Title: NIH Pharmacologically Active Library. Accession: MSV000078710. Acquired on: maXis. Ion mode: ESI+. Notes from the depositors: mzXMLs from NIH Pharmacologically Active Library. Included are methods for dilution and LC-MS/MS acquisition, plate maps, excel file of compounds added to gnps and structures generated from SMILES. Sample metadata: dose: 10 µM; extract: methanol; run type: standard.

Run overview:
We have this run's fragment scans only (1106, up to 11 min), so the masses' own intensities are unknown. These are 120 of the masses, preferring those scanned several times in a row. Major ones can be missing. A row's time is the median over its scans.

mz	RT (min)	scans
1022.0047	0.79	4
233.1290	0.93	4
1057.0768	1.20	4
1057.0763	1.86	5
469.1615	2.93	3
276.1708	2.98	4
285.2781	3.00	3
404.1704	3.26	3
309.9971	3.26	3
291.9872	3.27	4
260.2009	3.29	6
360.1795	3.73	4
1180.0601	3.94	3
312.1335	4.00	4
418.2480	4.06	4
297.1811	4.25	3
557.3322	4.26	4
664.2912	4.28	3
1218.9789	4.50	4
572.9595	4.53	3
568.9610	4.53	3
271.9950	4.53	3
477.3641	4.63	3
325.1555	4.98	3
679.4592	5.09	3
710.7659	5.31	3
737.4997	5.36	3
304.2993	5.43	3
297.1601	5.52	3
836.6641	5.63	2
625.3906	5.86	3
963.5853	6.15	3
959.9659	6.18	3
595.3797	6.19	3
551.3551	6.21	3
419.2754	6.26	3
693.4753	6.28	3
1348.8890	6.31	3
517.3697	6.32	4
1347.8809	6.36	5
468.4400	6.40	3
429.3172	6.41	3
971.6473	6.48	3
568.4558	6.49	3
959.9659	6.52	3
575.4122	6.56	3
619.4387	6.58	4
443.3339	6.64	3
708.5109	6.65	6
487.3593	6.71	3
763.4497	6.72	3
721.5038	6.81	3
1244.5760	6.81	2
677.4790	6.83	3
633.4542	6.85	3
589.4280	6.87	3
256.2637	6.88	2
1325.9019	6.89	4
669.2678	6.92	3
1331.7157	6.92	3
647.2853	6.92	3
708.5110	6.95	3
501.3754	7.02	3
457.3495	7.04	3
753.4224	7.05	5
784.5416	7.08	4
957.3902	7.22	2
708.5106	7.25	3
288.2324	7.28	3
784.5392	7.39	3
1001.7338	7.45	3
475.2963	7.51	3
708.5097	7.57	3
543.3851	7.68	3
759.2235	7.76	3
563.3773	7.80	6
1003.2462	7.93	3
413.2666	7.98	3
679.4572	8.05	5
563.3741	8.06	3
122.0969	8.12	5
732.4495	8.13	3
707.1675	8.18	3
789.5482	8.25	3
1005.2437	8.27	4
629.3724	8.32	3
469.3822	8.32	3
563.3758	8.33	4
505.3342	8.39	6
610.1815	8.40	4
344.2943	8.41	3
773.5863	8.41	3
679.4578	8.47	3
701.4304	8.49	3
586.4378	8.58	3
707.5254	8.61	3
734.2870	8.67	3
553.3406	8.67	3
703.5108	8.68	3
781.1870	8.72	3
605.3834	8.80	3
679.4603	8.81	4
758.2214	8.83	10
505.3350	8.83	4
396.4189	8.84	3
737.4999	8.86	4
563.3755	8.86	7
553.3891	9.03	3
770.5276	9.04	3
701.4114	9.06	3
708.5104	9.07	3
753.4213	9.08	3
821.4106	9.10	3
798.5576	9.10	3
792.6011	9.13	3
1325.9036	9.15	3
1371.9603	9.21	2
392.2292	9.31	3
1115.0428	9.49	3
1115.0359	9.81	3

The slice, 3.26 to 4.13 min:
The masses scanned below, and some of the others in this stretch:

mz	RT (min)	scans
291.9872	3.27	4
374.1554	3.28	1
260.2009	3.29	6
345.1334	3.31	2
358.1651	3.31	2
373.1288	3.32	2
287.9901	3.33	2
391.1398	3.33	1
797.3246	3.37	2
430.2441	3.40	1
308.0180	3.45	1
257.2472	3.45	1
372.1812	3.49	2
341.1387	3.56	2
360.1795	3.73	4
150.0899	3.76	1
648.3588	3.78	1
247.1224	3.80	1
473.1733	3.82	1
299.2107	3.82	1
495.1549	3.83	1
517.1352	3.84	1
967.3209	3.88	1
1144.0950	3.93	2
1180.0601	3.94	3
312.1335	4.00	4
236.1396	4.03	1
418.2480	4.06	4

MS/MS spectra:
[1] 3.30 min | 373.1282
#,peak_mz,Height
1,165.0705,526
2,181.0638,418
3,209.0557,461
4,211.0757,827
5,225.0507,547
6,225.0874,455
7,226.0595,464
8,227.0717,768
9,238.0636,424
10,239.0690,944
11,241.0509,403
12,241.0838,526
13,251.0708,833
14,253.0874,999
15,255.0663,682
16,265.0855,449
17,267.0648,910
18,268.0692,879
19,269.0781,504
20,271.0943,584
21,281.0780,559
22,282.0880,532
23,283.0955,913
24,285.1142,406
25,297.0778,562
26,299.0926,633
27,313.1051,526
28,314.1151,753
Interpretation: Likely formula C20H20O7 ([M+H]+, ion C20H21O7+).
Peak assignments: 313.1051 = C18H17O5+ (loss of C2H4O2) | 299.0926 = C17H15O5+ (loss of C3H6O2) | 297.0778 = C17H13O5+ (loss of C3H8O2) | 285.1142 = C17H17O4+ (loss of C3H4O3) | 283.0955 = C17H15O4+ (loss of C3H6O3) | 281.0780 = C17H13O4+ (loss of C3H8O3) | 271.0943 = C16H15O4+ | 269.0781 = C16H13O4+ | 267.0648 = C16H11O4+ | 265.0855 = C17H13O3+ | 255.0663 = C15H11O4+ | 253.0874 = C16H13O3+ | 251.0708 = C16H11O3+ | 241.0838 = C15H13O3+ | 241.0509 = C14H9O4+ | 239.0690 = C15H11O3+ | 227.0717 = C14H11O3+ | 211.0757 = C14H11O2+ | 181.0638 = C13H9O+ | 165.0705 = C13H9+

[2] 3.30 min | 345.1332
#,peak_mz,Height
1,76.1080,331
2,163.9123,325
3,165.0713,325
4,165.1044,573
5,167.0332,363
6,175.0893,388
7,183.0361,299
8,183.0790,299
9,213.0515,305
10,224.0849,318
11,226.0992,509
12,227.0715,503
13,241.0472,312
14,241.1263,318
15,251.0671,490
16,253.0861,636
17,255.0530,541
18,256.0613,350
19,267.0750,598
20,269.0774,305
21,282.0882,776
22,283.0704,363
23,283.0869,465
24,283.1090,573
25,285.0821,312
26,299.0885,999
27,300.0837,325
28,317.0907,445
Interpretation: The ion is C19H21O6+. A better scan would help confirm this. Much of the strong signal is not assigned to this ion.

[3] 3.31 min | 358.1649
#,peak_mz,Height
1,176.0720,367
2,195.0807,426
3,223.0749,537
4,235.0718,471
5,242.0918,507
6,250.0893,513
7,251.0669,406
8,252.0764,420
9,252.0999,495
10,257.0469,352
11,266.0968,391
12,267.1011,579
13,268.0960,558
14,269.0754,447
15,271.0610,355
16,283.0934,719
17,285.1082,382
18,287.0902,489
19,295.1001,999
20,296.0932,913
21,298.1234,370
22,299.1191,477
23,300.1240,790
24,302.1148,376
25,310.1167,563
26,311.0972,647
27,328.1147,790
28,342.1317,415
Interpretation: The ion is C20H24NO5+.
Peak assignments: 342.1317 = C19H20NO5+ (loss of CH4) | 328.1147 = C18H18NO5+ (loss of C2H6) | 300.1240 = C17H18NO4+ (loss of C3H6O) | 296.0932 = C17H14NO4+ | 287.0902 = C16H15O5+ (loss of C4H9N) | 285.1082 = C17H17O4+ (loss of C3H7NO) | 283.0934 = C17H15O4+ (loss of C3H9NO) | 271.0610 = C15H11O5+ (loss of C5H13N) | 268.0960 = C16H14NO3+ (loss of C4H10O2) | 267.1011 = C17H15O3+ (loss of C3H9NO2) | 252.0999 = C16H14NO2+ | 223.0749 = C15H11O2+ | 195.0807 = C14H11O+ | 176.0720 = C10H10NO2+

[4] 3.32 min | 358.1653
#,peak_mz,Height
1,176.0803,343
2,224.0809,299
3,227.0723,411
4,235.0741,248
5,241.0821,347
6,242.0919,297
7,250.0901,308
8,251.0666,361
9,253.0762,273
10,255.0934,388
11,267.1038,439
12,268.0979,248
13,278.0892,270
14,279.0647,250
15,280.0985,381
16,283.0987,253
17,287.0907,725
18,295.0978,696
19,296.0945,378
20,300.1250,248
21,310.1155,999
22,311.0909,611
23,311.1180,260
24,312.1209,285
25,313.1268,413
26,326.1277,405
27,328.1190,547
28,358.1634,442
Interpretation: The ion is C20H24NO5+.
Peak assignments: 358.1634 = C20H24NO5+ (precursor) | 328.1190 = C18H18NO5+ (loss of C2H6) | 300.1250 = C17H18NO4+ (loss of C3H6O) | 295.0978 = C18H15O4+ | 287.0907 = C16H15O5+ (loss of C4H9N) | 280.0985 = C17H14NO3+ | 268.0979 = C16H14NO3+ (loss of C4H10O2)

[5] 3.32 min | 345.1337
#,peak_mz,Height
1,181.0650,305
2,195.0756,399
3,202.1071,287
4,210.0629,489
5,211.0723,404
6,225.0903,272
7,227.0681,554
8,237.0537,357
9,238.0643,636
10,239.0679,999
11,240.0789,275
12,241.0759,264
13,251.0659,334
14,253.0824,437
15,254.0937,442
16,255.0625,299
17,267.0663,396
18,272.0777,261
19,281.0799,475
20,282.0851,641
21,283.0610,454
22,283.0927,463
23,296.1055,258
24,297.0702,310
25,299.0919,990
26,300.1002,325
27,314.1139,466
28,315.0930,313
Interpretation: Likely formula C19H20O6 ([M+H]+, ion C19H21O6+).
Peak assignments: 299.0919 = C17H15O5+ (loss of C2H6O) | 283.0927 = C17H15O4+ (loss of C2H6O2) | 283.0610 = C16H11O5+ | 281.0799 = C17H13O4+ | 267.0663 = C16H11O4+ | 255.0625 = C15H11O4+ (loss of C4H10O2) | 253.0824 = C16H13O3+ (loss of C3H8O3) | 239.0679 = C15H11O3+ | 227.0681 = C14H11O3+ | 225.0903 = C15H13O2+ | 211.0723 = C14H11O2+ | 181.0650 = C13H9O+

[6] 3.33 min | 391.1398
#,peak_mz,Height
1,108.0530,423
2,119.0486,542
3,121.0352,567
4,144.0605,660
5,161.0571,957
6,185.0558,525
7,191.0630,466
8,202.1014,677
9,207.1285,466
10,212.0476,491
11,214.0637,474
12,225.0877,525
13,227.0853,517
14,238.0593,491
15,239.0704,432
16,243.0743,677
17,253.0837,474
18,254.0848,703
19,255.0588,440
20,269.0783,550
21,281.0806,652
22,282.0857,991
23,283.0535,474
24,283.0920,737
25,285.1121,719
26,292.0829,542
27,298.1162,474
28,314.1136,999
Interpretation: Ion formula probably C20H23O8+. This ion alone may not settle the call. Much of the strong signal is not assigned to this ion.

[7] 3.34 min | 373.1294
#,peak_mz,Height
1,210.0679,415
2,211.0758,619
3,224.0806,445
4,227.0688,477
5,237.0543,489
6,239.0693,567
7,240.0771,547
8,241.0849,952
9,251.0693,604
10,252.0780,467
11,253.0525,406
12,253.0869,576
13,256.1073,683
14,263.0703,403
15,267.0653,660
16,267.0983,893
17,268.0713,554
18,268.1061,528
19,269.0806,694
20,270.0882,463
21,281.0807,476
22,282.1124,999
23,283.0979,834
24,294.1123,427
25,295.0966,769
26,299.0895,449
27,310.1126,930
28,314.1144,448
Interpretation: Ion formula probably C20H21O7+.
Peak assignments: 299.0895 = C17H15O5+ (loss of C3H6O2) | 295.0966 = C18H15O4+ (loss of C2H6O3) | 283.0979 = C17H15O4+ (loss of C3H6O3) | 281.0807 = C17H13O4+ (loss of C3H8O3) | 269.0806 = C16H13O4+ | 267.0983 = C17H15O3+ | 267.0653 = C16H11O4+ | 263.0703 = C17H11O3+ | 253.0869 = C16H13O3+ | 251.0693 = C16H11O3+ | 241.0849 = C15H13O3+ | 239.0693 = C15H11O3+ | 237.0543 = C15H9O3+ | 227.0688 = C14H11O3+ | 211.0758 = C14H11O2+

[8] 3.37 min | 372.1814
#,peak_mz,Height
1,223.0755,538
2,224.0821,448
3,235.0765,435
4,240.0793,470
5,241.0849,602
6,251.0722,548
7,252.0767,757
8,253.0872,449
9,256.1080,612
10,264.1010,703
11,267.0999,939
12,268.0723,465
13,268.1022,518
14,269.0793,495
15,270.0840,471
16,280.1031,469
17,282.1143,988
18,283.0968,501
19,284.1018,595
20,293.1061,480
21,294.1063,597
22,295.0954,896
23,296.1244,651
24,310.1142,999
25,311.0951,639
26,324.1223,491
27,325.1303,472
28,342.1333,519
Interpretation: The ion is C21H26NO5+.
Peak assignments: 342.1333 = C19H20NO5+ (loss of C2H6) | 324.1223 = C19H18NO4+ | 296.1244 = C18H18NO3+ (loss of C3H8O2) | 295.0954 = C18H15O4+ | 283.0968 = C17H15O4+ (loss of C4H11NO) | 282.1143 = C17H16NO3+ (loss of C4H10O2) | 269.0793 = C16H13O4+ | 267.0999 = C17H15O3+ | 253.0872 = C16H13O3+ | 241.0849 = C15H13O3+ | 240.0793 = C18H10N+ | 223.0755 = C15H11O2+

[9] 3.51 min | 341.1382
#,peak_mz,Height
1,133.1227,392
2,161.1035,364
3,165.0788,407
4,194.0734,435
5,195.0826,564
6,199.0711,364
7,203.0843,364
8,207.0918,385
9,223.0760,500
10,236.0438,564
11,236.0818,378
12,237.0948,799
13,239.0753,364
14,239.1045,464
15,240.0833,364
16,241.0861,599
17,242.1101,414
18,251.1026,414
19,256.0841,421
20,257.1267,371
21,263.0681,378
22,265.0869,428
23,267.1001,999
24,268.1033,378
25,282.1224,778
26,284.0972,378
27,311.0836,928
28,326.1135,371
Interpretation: Ion formula probably C20H21O5+. Much of the strong signal is not assigned to this ion.

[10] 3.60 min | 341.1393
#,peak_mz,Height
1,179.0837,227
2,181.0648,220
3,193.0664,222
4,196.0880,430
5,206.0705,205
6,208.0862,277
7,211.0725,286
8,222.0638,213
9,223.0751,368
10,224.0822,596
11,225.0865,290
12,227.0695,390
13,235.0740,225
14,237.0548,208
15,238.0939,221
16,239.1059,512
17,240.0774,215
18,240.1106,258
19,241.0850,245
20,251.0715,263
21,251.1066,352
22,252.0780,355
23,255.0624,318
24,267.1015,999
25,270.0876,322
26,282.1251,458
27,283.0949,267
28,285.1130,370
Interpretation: Ion formula probably C20H21O5+.
Peak assignments: 285.1130 = C17H17O4+ (loss of C3H4O) | 283.0949 = C17H15O4+ (loss of C3H6O) | 267.1015 = C17H15O3+ (loss of C3H6O2) | 255.0624 = C15H11O4+ (loss of C5H10O) | 251.1066 = C17H15O2+ (loss of C3H6O3) | 251.0715 = C16H11O3+ (loss of C4H10O2) | 241.0850 = C15H13O3+ | 239.1059 = C16H15O2+ | 237.0548 = C15H9O3+ | 235.0740 = C16H11O2+ | 227.0695 = C14H11O3+ | 223.0751 = C15H11O2+ | 211.0725 = C14H11O2+ | 193.0664 = C14H9O+ | 181.0648 = C13H9O+ | 179.0837 = C14H11+

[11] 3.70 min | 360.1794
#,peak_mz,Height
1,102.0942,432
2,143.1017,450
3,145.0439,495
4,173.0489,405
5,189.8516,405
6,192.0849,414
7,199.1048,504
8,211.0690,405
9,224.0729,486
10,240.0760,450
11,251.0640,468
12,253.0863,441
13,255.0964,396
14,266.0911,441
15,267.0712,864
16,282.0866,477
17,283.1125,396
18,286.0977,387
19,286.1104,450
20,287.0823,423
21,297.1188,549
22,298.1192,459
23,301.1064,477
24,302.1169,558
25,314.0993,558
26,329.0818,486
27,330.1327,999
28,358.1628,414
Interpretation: Ion formula probably C20H26NO5+. A better scan would help confirm this. Much of the strong signal is not assigned to this ion.

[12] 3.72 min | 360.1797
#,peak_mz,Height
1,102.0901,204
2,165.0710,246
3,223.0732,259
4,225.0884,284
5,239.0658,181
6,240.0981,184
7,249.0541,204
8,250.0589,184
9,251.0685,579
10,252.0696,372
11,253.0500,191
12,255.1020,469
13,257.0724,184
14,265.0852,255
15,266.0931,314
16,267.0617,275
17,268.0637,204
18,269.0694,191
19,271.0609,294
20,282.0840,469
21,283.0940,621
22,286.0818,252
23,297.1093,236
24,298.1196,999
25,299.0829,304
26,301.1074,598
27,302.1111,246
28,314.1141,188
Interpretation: Ion formula probably C20H26NO5+. Much of the strong signal is not assigned to this ion.

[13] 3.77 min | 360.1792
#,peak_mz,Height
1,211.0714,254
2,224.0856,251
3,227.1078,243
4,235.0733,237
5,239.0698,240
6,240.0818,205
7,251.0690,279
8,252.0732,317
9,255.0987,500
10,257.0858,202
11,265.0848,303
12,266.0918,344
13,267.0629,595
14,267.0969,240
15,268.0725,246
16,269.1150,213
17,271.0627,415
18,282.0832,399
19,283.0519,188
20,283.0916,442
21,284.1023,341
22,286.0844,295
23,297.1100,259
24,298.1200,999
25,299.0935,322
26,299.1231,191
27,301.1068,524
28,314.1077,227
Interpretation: Ion formula probably C20H26NO5+. Much of the strong signal is not assigned to this ion.

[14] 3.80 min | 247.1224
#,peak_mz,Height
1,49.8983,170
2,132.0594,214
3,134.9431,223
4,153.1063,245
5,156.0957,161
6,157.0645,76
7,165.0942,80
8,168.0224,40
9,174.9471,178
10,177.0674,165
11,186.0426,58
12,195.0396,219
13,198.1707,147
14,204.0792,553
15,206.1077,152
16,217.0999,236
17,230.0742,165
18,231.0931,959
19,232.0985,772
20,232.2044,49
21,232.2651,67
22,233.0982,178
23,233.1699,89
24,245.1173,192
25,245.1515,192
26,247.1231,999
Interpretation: Likely formula C17H14N2 ([M+H]+, ion C17H15N2+).
Peak assignments: 247.1231 = C17H15N2+ (precursor) | 231.0931 = C16H11N2+ (loss of CH4) | 204.0792 = C15H10N+ (loss of C2H5N) | 177.0674 = C14H9+ (loss of C3H6N2)
Ranked candidates for C17H14N2 [M+H]+: Ellipticine, Cc1c2ccncc2c(C)c2c1[nH]c1ccccc12: 26% | Olivacine, Cc1nccc2c(C)c3[nH]c4ccccc4c3cc12: 4% | not listed: 70%

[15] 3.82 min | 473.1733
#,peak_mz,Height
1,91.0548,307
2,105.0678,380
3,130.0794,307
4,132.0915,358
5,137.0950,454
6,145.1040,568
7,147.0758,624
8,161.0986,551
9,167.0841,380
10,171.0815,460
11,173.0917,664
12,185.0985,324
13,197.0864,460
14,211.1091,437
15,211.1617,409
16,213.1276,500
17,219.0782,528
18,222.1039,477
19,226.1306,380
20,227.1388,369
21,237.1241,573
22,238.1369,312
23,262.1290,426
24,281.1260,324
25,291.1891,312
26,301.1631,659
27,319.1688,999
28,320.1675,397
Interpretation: Ion formula probably C22H31FO8P+. Class: Steroids and steroid derivatives.
Peak assignments: 281.1260 = C15H22O3P+ | 227.1388 = C9H24O4P+ | 185.0985 = C10H14FO2+ | 161.0986 = C8H14FO2+ | 105.0678 = C8H9+
Ranked candidates for C22H30FO8P [M+H]+: Betamethasone phosphate, CC1CC2C3CCC4=CC(=O)C=CC4(C)C3(F)C(O)CC2(C)C1(O)C(=O)COP(=O)(O)O: 26% | CC1CC2C3CC(F)C4=CC(=O)C=CC4(C)C3C(O)CC2(C)C1(O)C(=O)COP(=O)(O)O: 18% | CC1CC2C3CCC4=CC(=O)C=CC4(C)C3(F)C(O)CC2(C)C(O)(COP(=O)(O)O)C1=O: 8% | CC1CC2C3CCC4=CC(=O)C=CC4(C)C3(F)C(O)CC2(C)C(=O)C1(O)COP(=O)(O)O: 7% | CC1CC2C3CC(F)C4=CC(=O)C=CC4(C)C3C(O)CC2(C)C1(OP(=O)(O)O)C(=O)CO: 5% | not listed: 36%

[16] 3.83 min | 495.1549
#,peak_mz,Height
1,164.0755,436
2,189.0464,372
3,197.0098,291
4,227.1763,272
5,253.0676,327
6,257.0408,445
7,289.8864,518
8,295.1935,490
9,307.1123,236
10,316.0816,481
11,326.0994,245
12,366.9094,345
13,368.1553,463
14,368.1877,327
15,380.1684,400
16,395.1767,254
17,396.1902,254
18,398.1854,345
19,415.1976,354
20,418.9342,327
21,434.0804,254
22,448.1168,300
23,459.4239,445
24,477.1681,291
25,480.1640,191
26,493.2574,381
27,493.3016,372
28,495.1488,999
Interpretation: Ion formula probably C22H30FNaO8P+. This ion alone may not settle the call.

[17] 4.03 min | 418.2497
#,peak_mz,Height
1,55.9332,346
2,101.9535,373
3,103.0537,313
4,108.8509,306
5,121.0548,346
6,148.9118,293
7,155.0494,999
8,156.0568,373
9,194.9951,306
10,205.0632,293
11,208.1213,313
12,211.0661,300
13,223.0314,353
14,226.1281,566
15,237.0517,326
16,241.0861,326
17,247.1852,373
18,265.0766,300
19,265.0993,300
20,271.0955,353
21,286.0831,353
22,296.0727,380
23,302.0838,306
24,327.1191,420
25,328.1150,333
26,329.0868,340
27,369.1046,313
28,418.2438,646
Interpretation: [M+H]+ of C26H31N3O2; best candidate, uncertain: COc1ccccc1N1CCN(CCCCNC(=O)c2ccc3ccccc3c2)CC1. Much of the strong signal is not assigned to this ion.

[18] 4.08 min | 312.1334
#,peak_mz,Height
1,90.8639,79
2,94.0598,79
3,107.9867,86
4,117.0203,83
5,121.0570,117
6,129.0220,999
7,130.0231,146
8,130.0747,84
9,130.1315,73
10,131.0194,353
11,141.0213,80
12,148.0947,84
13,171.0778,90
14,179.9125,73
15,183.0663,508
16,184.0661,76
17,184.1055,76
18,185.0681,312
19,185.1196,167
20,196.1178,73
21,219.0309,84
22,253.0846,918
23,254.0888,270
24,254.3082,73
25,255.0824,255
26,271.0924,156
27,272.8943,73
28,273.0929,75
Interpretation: C12H18ClN7O, seen as [M+H]+; assigned to 5-(N,N-Hexamethylene)amiloride, N=C(N)NC(=O)c1nc(Cl)c(N2CCCCCC2)nc1N. Class: Diazines.
Peak assignments: 253.0846 = C11H14ClN4O+ from *C(=O)c1nc(Cl)c(N2CCCCCC2)nc1N | 196.1178 = C8H14N5O+ | 183.0663 = C9H12ClN2+ | 141.0213 = C6H6ClN2+ | 129.0220 = C5H6ClN2+
Ranked candidates for C12H18ClN7O [M+H]+: 5-(N,N-Hexamethylene)amiloride, N=C(N)NC(=O)c1nc(Cl)c(N2CCCCCC2)nc1N: 100% | not listed: 0%

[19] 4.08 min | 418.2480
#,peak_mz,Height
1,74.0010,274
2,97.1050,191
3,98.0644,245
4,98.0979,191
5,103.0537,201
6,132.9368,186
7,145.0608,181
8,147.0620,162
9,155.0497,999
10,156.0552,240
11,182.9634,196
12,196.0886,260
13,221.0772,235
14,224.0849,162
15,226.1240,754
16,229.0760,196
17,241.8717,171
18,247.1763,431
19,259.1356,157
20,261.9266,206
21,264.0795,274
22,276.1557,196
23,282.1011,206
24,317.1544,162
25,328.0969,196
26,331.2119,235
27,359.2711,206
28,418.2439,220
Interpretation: Likely COc1ccccc1N1CCN(CCCCNC(=O)c2ccc3ccccc3c2)CC1 (C26H31N3O2, [M+H]+). Much of the strong signal is not assigned to this ion.

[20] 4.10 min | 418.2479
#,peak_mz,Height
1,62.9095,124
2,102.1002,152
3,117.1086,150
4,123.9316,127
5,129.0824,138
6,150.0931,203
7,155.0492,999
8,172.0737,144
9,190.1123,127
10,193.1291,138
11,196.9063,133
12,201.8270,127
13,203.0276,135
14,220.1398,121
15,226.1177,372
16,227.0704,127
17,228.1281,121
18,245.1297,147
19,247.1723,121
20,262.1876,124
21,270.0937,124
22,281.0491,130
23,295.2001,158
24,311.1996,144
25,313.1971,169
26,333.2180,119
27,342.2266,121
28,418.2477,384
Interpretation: Likely COc1ccccc1N1CCN(CCCCNC(=O)c2ccc3ccccc3c2)CC1 (C26H31N3O2, [M+H]+). Much of the strong signal is not assigned to this ion.

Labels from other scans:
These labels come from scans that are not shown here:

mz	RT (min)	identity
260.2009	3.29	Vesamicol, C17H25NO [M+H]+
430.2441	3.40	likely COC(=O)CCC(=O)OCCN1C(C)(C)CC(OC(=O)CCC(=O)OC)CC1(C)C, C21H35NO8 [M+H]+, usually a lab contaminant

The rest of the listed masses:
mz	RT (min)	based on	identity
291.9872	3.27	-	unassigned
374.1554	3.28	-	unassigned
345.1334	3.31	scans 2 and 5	probably C19H20O6 [M+H]+
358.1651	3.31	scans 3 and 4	C20H24NO5+
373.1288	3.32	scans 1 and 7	probably C20H20O7 [M+H]+
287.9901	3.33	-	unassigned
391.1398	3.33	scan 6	tentatively C20H23O8+ (the spectrum may be mixed)
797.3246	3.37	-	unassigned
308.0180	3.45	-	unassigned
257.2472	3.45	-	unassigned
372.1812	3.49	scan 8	C21H26NO5+
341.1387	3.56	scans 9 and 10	tentatively C20H21O5+ (the spectrum may be mixed)
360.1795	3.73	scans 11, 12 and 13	tentatively C20H26NO5+ (the spectrum may be mixed)
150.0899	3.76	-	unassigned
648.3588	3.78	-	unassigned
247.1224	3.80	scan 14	probably C17H14N2 [M+H]+
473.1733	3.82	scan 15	tentatively C22H31FO8P+
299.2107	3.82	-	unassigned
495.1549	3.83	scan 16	tentatively C22H30FNaO8P+
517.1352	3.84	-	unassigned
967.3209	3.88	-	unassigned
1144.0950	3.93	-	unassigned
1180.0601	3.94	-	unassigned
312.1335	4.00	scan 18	5-(N,N-Hexamethylene)amiloride, C12H18ClN7O [M+H]+
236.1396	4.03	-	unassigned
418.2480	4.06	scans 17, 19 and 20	likely COc1ccccc1N1CCN(CCCCNC(=O)c2ccc3ccccc3c2)CC1, C26H31N3O2 [M+H]+ (the spectrum may be mixed)